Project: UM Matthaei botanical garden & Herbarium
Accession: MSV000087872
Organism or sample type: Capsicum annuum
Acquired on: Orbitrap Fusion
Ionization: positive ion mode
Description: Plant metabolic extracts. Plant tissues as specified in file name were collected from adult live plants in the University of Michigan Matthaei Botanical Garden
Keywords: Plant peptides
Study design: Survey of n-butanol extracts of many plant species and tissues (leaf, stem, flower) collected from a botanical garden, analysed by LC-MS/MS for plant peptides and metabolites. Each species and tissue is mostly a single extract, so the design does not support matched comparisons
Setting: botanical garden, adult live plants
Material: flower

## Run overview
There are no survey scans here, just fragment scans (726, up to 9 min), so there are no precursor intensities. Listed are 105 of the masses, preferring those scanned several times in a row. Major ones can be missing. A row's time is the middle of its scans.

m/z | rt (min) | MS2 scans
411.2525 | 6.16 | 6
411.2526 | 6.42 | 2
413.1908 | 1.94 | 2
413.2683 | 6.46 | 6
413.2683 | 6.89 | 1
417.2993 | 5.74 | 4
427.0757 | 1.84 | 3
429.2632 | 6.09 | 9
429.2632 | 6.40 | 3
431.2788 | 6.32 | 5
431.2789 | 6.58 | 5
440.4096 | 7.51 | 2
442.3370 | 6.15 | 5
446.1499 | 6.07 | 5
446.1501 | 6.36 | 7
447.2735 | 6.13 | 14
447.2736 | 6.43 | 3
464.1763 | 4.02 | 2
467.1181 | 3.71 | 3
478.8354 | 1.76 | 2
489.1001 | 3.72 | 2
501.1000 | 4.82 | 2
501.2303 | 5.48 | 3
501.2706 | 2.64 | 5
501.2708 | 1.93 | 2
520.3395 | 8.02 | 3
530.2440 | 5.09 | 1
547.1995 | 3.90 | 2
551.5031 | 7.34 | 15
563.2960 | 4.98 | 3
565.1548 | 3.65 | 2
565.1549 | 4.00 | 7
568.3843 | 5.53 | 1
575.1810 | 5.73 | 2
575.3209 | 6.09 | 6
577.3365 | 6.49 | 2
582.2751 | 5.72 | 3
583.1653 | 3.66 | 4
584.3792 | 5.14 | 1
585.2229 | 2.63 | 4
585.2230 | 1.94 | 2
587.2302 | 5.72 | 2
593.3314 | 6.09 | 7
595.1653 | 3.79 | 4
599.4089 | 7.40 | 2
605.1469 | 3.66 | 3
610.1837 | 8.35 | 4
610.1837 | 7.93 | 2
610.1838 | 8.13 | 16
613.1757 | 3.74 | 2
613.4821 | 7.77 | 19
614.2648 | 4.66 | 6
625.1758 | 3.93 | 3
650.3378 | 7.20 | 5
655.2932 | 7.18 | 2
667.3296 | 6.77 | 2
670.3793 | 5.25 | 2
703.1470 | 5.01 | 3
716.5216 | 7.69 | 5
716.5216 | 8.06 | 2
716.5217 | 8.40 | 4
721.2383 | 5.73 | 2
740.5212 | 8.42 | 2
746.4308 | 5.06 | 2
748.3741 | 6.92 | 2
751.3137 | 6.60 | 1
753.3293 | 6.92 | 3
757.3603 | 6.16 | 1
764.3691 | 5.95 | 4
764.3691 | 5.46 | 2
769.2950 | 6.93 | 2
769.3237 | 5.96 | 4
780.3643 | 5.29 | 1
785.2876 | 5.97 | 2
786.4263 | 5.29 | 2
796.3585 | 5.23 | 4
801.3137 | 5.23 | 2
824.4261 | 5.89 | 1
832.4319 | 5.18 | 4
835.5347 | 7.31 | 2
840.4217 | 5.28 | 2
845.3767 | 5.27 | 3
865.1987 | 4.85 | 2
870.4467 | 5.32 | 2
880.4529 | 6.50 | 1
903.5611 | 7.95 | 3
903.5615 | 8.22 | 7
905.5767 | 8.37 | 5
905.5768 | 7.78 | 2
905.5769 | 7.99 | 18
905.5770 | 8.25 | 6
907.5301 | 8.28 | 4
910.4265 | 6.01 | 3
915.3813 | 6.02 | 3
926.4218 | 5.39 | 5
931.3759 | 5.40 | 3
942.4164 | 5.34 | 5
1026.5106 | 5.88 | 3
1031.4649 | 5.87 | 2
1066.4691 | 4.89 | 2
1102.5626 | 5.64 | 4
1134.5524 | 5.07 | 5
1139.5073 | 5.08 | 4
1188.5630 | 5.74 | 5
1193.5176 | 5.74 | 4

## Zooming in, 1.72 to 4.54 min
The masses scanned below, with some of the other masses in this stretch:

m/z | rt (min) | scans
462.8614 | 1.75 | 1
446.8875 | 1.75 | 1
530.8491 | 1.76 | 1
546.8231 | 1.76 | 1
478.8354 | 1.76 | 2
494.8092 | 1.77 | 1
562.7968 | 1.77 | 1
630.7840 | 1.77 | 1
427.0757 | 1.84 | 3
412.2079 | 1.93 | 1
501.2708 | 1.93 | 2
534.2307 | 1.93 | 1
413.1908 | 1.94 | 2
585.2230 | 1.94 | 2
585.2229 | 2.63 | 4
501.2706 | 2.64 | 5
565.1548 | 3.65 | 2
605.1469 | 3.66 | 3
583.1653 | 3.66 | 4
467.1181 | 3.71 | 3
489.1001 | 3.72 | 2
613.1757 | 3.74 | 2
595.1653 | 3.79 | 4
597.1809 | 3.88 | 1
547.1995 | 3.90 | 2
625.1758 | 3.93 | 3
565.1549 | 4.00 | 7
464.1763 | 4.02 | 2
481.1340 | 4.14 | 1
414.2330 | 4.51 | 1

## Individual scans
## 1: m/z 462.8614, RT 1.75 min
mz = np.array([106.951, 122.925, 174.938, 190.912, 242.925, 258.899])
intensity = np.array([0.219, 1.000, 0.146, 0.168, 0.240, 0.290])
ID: Likely inorganic or metal-containing ion.

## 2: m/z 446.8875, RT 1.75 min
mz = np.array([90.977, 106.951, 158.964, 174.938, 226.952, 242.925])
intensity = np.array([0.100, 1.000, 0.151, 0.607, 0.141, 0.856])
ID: Likely inorganic or metal-containing ion.

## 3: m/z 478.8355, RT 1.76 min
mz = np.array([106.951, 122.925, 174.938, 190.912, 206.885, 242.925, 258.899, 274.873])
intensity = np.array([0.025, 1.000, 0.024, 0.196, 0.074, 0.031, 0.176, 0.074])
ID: Likely inorganic or metal-containing ion.

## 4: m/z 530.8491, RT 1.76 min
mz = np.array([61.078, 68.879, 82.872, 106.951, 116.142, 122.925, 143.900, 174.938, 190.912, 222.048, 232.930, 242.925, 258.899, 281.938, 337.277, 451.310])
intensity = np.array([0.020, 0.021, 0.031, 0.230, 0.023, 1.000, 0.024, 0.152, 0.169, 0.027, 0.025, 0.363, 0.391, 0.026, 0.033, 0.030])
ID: Likely inorganic or metal-containing ion.

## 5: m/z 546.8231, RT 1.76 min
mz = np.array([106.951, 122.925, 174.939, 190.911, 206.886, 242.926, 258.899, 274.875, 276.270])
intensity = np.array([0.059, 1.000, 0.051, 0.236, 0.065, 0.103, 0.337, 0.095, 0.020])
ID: Likely inorganic or metal-containing ion.

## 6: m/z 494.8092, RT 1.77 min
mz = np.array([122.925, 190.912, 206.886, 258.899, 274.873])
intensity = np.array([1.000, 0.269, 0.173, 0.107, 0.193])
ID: Likely inorganic or metal-containing ion.

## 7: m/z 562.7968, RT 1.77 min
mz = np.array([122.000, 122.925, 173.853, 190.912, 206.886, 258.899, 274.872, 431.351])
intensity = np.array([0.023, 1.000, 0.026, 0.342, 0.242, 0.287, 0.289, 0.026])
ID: Likely inorganic or metal-containing ion.

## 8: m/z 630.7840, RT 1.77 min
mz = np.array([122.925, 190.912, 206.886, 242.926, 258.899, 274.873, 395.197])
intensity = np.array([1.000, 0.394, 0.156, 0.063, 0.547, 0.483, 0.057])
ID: Likely inorganic or metal-containing ion.

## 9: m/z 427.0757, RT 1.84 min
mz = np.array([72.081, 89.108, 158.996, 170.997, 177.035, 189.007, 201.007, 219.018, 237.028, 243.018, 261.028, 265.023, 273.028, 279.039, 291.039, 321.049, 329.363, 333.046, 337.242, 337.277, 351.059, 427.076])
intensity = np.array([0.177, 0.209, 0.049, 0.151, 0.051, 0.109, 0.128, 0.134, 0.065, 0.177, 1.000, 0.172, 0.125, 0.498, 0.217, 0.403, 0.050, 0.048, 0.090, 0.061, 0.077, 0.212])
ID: Precursor loses C6H10O5 to 265.023. Low-mass fragments fit 89.108 C4H13N2+, 72.081 C4H10N+. No formula scored well. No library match.

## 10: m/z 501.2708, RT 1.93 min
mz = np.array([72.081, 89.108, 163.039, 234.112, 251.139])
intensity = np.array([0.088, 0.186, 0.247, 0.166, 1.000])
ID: The ion is C26H37N4O6+. Class: Cinnamic acids and derivatives.
Peak assignments:
  251.139 C13H19N2O3+
  234.112 C13H16NO3+
  163.039 C9H7O3+
  89.108 C4H13N2+
  72.081 C4H10N+

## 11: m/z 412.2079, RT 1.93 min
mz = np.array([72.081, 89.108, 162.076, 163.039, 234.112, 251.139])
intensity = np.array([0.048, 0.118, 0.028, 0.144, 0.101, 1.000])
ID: C19H30N3O7+; most likely C19H29N3O7 as [M+H]+. No structure assigned. Class: Organooxygen compounds.
Peak assignments:
  251.139 C13H19N2O3+ loss of C6H11NO4
  234.112 C13H16NO3+ loss of C6H14N2O4
  163.039 C9H7O3+
  89.108 C4H13N2+
  72.081 C4H10N+

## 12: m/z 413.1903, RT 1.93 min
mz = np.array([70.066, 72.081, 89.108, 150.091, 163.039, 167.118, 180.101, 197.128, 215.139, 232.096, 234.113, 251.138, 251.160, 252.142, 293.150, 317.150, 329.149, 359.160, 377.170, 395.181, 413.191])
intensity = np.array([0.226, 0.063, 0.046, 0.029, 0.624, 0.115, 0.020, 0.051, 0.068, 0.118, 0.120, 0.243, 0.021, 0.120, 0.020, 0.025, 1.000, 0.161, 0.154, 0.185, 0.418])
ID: C19H29N2O8+; most likely C19H28N2O8 as [M+H]+. No structure assigned.
Peak assignments:
  413.191 C19H29N2O8+ (precursor)
  395.181 C19H27N2O7+ loss of H2O
  377.170 C19H25N2O6+ loss of 2 H2O
  359.160 C19H23N2O5+ loss of 3 H2O
  329.149 C18H21N2O4+
  251.138 C13H19N2O3+ loss of C6H10O5
  234.113 C13H16NO3+ loss of C6H13NO5
  232.096 C13H14NO3+ loss of C6H15NO5
  215.139 C10H19N2O3+ loss of C9H10O5
  197.128 C10H17N2O2+
  167.118 C9H15N2O+
  163.039 C9H7O3+
  89.108 C4H13N2+
  72.081 C4H10N+
  70.066 C4H8N+
Structure candidates for C19H28N2O8 [M+H]+, most likely first:
  O=C(C=Cc1ccc(O)c(O)c1)NCCCCNCC(=O)C(O)C(O)C(O)CO (in silico): 0.17
  none of these: 0.83

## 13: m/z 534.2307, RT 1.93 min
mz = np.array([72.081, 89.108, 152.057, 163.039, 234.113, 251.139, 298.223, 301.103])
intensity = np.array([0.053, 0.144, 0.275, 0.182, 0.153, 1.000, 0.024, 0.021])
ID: Low-mass fragments fit 89.108 C4H13N2+, 72.081 C4H10N+. No formula scored well. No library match.

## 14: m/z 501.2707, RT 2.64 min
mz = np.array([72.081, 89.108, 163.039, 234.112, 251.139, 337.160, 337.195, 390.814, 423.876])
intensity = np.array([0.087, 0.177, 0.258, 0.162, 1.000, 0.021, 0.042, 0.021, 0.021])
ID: The ion is C26H37N4O6+. Class: Cinnamic acids and derivatives.
Peak assignments:
  251.139 C13H19N2O3+
  234.112 C13H16NO3+
  163.039 C9H7O3+
  89.108 C4H13N2+
  72.081 C4H10N+

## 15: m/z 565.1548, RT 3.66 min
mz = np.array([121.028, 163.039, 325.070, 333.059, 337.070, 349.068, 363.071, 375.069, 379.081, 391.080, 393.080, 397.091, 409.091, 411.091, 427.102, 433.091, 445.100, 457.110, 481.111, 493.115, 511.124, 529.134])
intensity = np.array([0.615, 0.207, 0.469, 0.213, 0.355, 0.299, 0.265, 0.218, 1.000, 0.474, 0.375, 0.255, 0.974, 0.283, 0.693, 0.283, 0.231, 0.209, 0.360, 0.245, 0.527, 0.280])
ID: The ion is C26H29O14+.
Peak assignments:
  529.134 C26H25O12+ loss of 2 H2O
  511.124 C26H23O11+ loss of 3 H2O
  493.115 C26H21O10+
  481.111 C25H21O10+
  445.100 C18H21O13+ loss of C8H8O
  433.091 C24H17O8+
  427.102 C22H19O9+ loss of C4H10O5
  411.091 C18H19O11+ loss of C8H10O3
  397.091 C21H17O8+ loss of C5H12O6
  363.071 C17H15O9+
  337.070 C19H13O6+
  325.070 C18H13O6+
  163.039 C9H7O3+
  121.028 C7H5O2+

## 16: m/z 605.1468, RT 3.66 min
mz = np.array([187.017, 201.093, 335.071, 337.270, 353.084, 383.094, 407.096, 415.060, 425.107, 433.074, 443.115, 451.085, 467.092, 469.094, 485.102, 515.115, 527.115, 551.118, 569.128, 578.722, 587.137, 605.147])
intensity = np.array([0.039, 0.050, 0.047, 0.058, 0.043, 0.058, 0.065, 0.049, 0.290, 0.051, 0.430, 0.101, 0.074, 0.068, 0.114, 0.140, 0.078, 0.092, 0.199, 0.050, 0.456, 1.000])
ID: [M+Na]+ of C26H30O15; a weak lead is O=C(CC(=O)c1c(O)c(C2OCC(O)C(O)C2O)c(O)c(C2OC(CO)C(O)C(O)C2O)c1O)c1ccc(O)cc1 or something close to it.
Peak assignments:
  605.147 C26H30NaO15+ (precursor)
  587.137 C26H28NaO14+ loss of H2O
  527.115 C24H24NaO12+ loss of C2H6O3
  515.115 C23H24NaO12+ loss of C3H6O3
  469.094 C18H22NaO13+ loss of C8H8O2
  451.085 C18H20NaO12+ loss of C8H10O3
  443.115 C17H24NaO12+ loss of C9H6O3
  433.074 C18H18NaO11+ loss of C8H12O4
  353.084 C14H18NaO9+
Structure candidates for C26H30O15 [M+Na]+, most likely first:
  O=C(CC(=O)c1c(O)c(C2OCC(O)C(O)C2O)c(O)c(C2OC(CO)C(O)C(O)C2O)c1O)c1ccc(O)cc1: 0.37
  none of these: 0.63

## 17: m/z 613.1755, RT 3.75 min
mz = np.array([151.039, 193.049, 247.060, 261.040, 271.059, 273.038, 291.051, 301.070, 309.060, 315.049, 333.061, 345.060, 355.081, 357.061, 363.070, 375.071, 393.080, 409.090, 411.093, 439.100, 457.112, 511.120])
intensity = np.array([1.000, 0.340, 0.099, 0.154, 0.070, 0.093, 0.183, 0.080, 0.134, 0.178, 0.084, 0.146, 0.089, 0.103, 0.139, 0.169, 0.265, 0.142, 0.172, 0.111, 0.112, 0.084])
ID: C27H33O16+; most likely C27H32O16 as [M+H]+. No structure assigned.
Peak assignments:
  411.093 C18H19O11+
  375.071 C18H15O9+
  363.070 C17H15O9+
  357.061 C18H13O8+
  355.081 C19H15O7+
  345.060 C17H13O8+
  333.061 C16H13O8+
  315.049 C16H11O7+
  309.060 C14H13O8+
  301.070 C16H13O6+
  291.051 C14H11O7+
  261.040 C13H9O6+
  247.060 C13H11O5+
  193.049 C10H9O4+
  151.039 C8H7O3+

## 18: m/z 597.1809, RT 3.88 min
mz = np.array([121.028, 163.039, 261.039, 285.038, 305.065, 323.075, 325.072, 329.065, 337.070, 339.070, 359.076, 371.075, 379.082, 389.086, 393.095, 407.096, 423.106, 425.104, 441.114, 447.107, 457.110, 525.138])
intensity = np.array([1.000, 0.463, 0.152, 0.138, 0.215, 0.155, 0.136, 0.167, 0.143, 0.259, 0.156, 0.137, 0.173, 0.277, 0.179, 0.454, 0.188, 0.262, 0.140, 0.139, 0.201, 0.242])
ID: C27H33O15+; most likely C27H32O15 as [M+H]+. No structure assigned.
Peak assignments:
  525.138 C27H25O11+
  447.107 C25H19O8+
  407.096 C19H19O10+ loss of C8H14O5
  389.086 C19H17O9+
  371.075 C19H15O8+
  359.076 C18H15O8+
  339.070 C15H15O9+
  329.065 C17H13O7+
  325.072 C18H13O6+
  323.075 C15H15O8+
  305.065 C15H13O7+
  261.039 C13H9O6+
  163.039 C9H7O3+
  121.028 C7H5O2+

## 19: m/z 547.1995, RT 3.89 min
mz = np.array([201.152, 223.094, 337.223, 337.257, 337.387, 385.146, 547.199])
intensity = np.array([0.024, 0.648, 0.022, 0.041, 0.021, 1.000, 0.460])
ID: Ion formula probably C22H36NaO14+.
Peak assignments:
  547.199 C22H36NaO14+ (precursor)
  385.146 C16H26NaO9+ loss of C6H10O5
  223.094 C10H16NaO4+

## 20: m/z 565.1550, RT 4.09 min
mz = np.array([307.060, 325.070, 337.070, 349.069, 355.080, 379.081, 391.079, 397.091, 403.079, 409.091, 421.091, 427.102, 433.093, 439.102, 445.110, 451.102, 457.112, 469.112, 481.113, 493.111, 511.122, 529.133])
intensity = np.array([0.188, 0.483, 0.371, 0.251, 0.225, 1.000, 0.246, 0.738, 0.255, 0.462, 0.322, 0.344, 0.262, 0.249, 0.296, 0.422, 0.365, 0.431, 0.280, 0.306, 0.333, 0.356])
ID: The ion is C26H29O14+. Class: Flavonoids.
Peak assignments:
  529.133 C26H25O12+ loss of 2 H2O
  511.122 C26H23O11+ loss of 3 H2O
  493.111 C26H21O10+
  481.113 C25H21O10+
  469.112 C24H21O10+
  457.112 C23H21O10+ loss of C3H8O4
  451.102 C24H19O9+
  439.102 C23H19O9+
  433.093 C24H17O8+
  427.102 C22H19O9+ loss of C4H10O5
  421.091 C23H17O8+
  397.091 C21H17O8+ loss of C5H12O6
  355.080 C19H15O7+
  337.070 C19H13O6+
  325.070 C18H13O6+
  307.060 C18H11O5+

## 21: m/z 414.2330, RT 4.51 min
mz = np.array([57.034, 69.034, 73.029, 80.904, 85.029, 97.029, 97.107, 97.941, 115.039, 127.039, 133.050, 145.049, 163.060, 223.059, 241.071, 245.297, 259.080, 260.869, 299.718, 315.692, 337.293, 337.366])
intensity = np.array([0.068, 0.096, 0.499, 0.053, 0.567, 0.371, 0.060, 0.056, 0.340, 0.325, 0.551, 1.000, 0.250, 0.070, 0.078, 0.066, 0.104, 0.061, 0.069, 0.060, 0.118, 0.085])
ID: [M+NH4]+ of C17H32O10; a weak lead is hexyl 6-O-pentopyranosylhexopyranoside, CCCCCCOC1OC(COC2OCC(O)C(O)C2O)C(O)C(O)C1O or something close to it. Class: Fatty Acyls.
Peak assignments:
  223.059 C11H11O5+
  163.060 C6H11O5+
  145.049 C6H9O4+
  133.050 C5H9O4+
  127.039 C6H7O3+
  115.039 C5H7O3+
  97.029 C5H5O2+
  85.029 C4H5O2+
  73.029 C3H5O2+
  69.034 C4H5O+
  57.034 C3H5O+
Structure candidates for C17H32O10 [M+NH4]+, most likely first:
  hexyl 6-O-pentopyranosylhexopyranoside, CCCCCCOC1OC(COC2OCC(O)C(O)C2O)C(O)C(O)C1O: 0.42
  1-Hexanol arabinosylglucoside, CCCCCCOC1OC(COC2OC(CO)C(O)C2O)C(O)C(O)C1O: 0.09
  none of these: 0.49

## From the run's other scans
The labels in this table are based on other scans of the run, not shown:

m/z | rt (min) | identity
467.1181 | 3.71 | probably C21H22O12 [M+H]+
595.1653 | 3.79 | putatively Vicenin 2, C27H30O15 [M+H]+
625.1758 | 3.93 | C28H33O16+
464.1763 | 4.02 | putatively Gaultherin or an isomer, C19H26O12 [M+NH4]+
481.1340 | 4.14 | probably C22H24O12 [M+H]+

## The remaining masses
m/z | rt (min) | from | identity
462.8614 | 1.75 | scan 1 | probably an inorganic or metal-containing ion
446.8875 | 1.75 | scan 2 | probably an inorganic or metal-containing ion
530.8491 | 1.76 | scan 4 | probably an inorganic or metal-containing ion
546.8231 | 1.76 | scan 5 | probably an inorganic or metal-containing ion
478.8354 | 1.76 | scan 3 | probably an inorganic or metal-containing ion
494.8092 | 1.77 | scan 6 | probably an inorganic or metal-containing ion
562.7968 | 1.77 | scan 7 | probably an inorganic or metal-containing ion
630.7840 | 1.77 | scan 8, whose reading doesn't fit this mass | no label
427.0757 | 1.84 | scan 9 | no label
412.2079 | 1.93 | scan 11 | probably C19H29N3O7 [M+H]+
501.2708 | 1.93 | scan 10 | C26H37N4O6+
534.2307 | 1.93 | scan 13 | no label
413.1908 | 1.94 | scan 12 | probably C19H28N2O8 [M+H]+
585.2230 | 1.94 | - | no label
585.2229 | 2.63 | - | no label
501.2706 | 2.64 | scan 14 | C26H37N4O6+
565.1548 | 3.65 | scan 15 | C26H29O14+
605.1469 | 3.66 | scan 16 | tentatively O=C(CC(=O)c1c(O)c(C2OCC(O)C(O)C2O)c(O)c(C2OC(CO)C(O)C(O)C2O)c1O)c1ccc(O)cc1 or an isomer, C26H30O15 [M+Na]+
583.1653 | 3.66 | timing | probably [M+H]+ of the molecule that gives 605.1469 (C26H30O15)
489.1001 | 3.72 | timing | probably [M+Na]+ of the molecule that gives 467.1181 (C21H22O12)
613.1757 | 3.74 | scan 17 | probably C27H32O16 [M+H]+
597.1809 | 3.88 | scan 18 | probably C27H32O15 [M+H]+
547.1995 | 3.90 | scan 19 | tentatively C22H36NaO14+
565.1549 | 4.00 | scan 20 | C26H29O14+
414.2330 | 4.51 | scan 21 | tentatively hexyl 6-O-pentopyranosylhexopyranoside or an isomer, C17H32O10 [M+NH4]+

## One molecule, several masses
- At 3.66 min, 2 masses probably come from one molecule, tentatively O=C(CC(=O)c1c(O)c(C2OCC(O)C(O)C2O)c(O)c(C2OC(CO)C(O)C(O)C2O)c1O)c1ccc(O)cc1 or an isomer (C26H30O15): 605.1469 [M+Na]+ and 583.1653 [M+H]+.
- At 3.71 min, 2 masses probably come from one molecule, C21H22O12: 467.1181 [M+H]+ and 489.1001 [M+Na]+.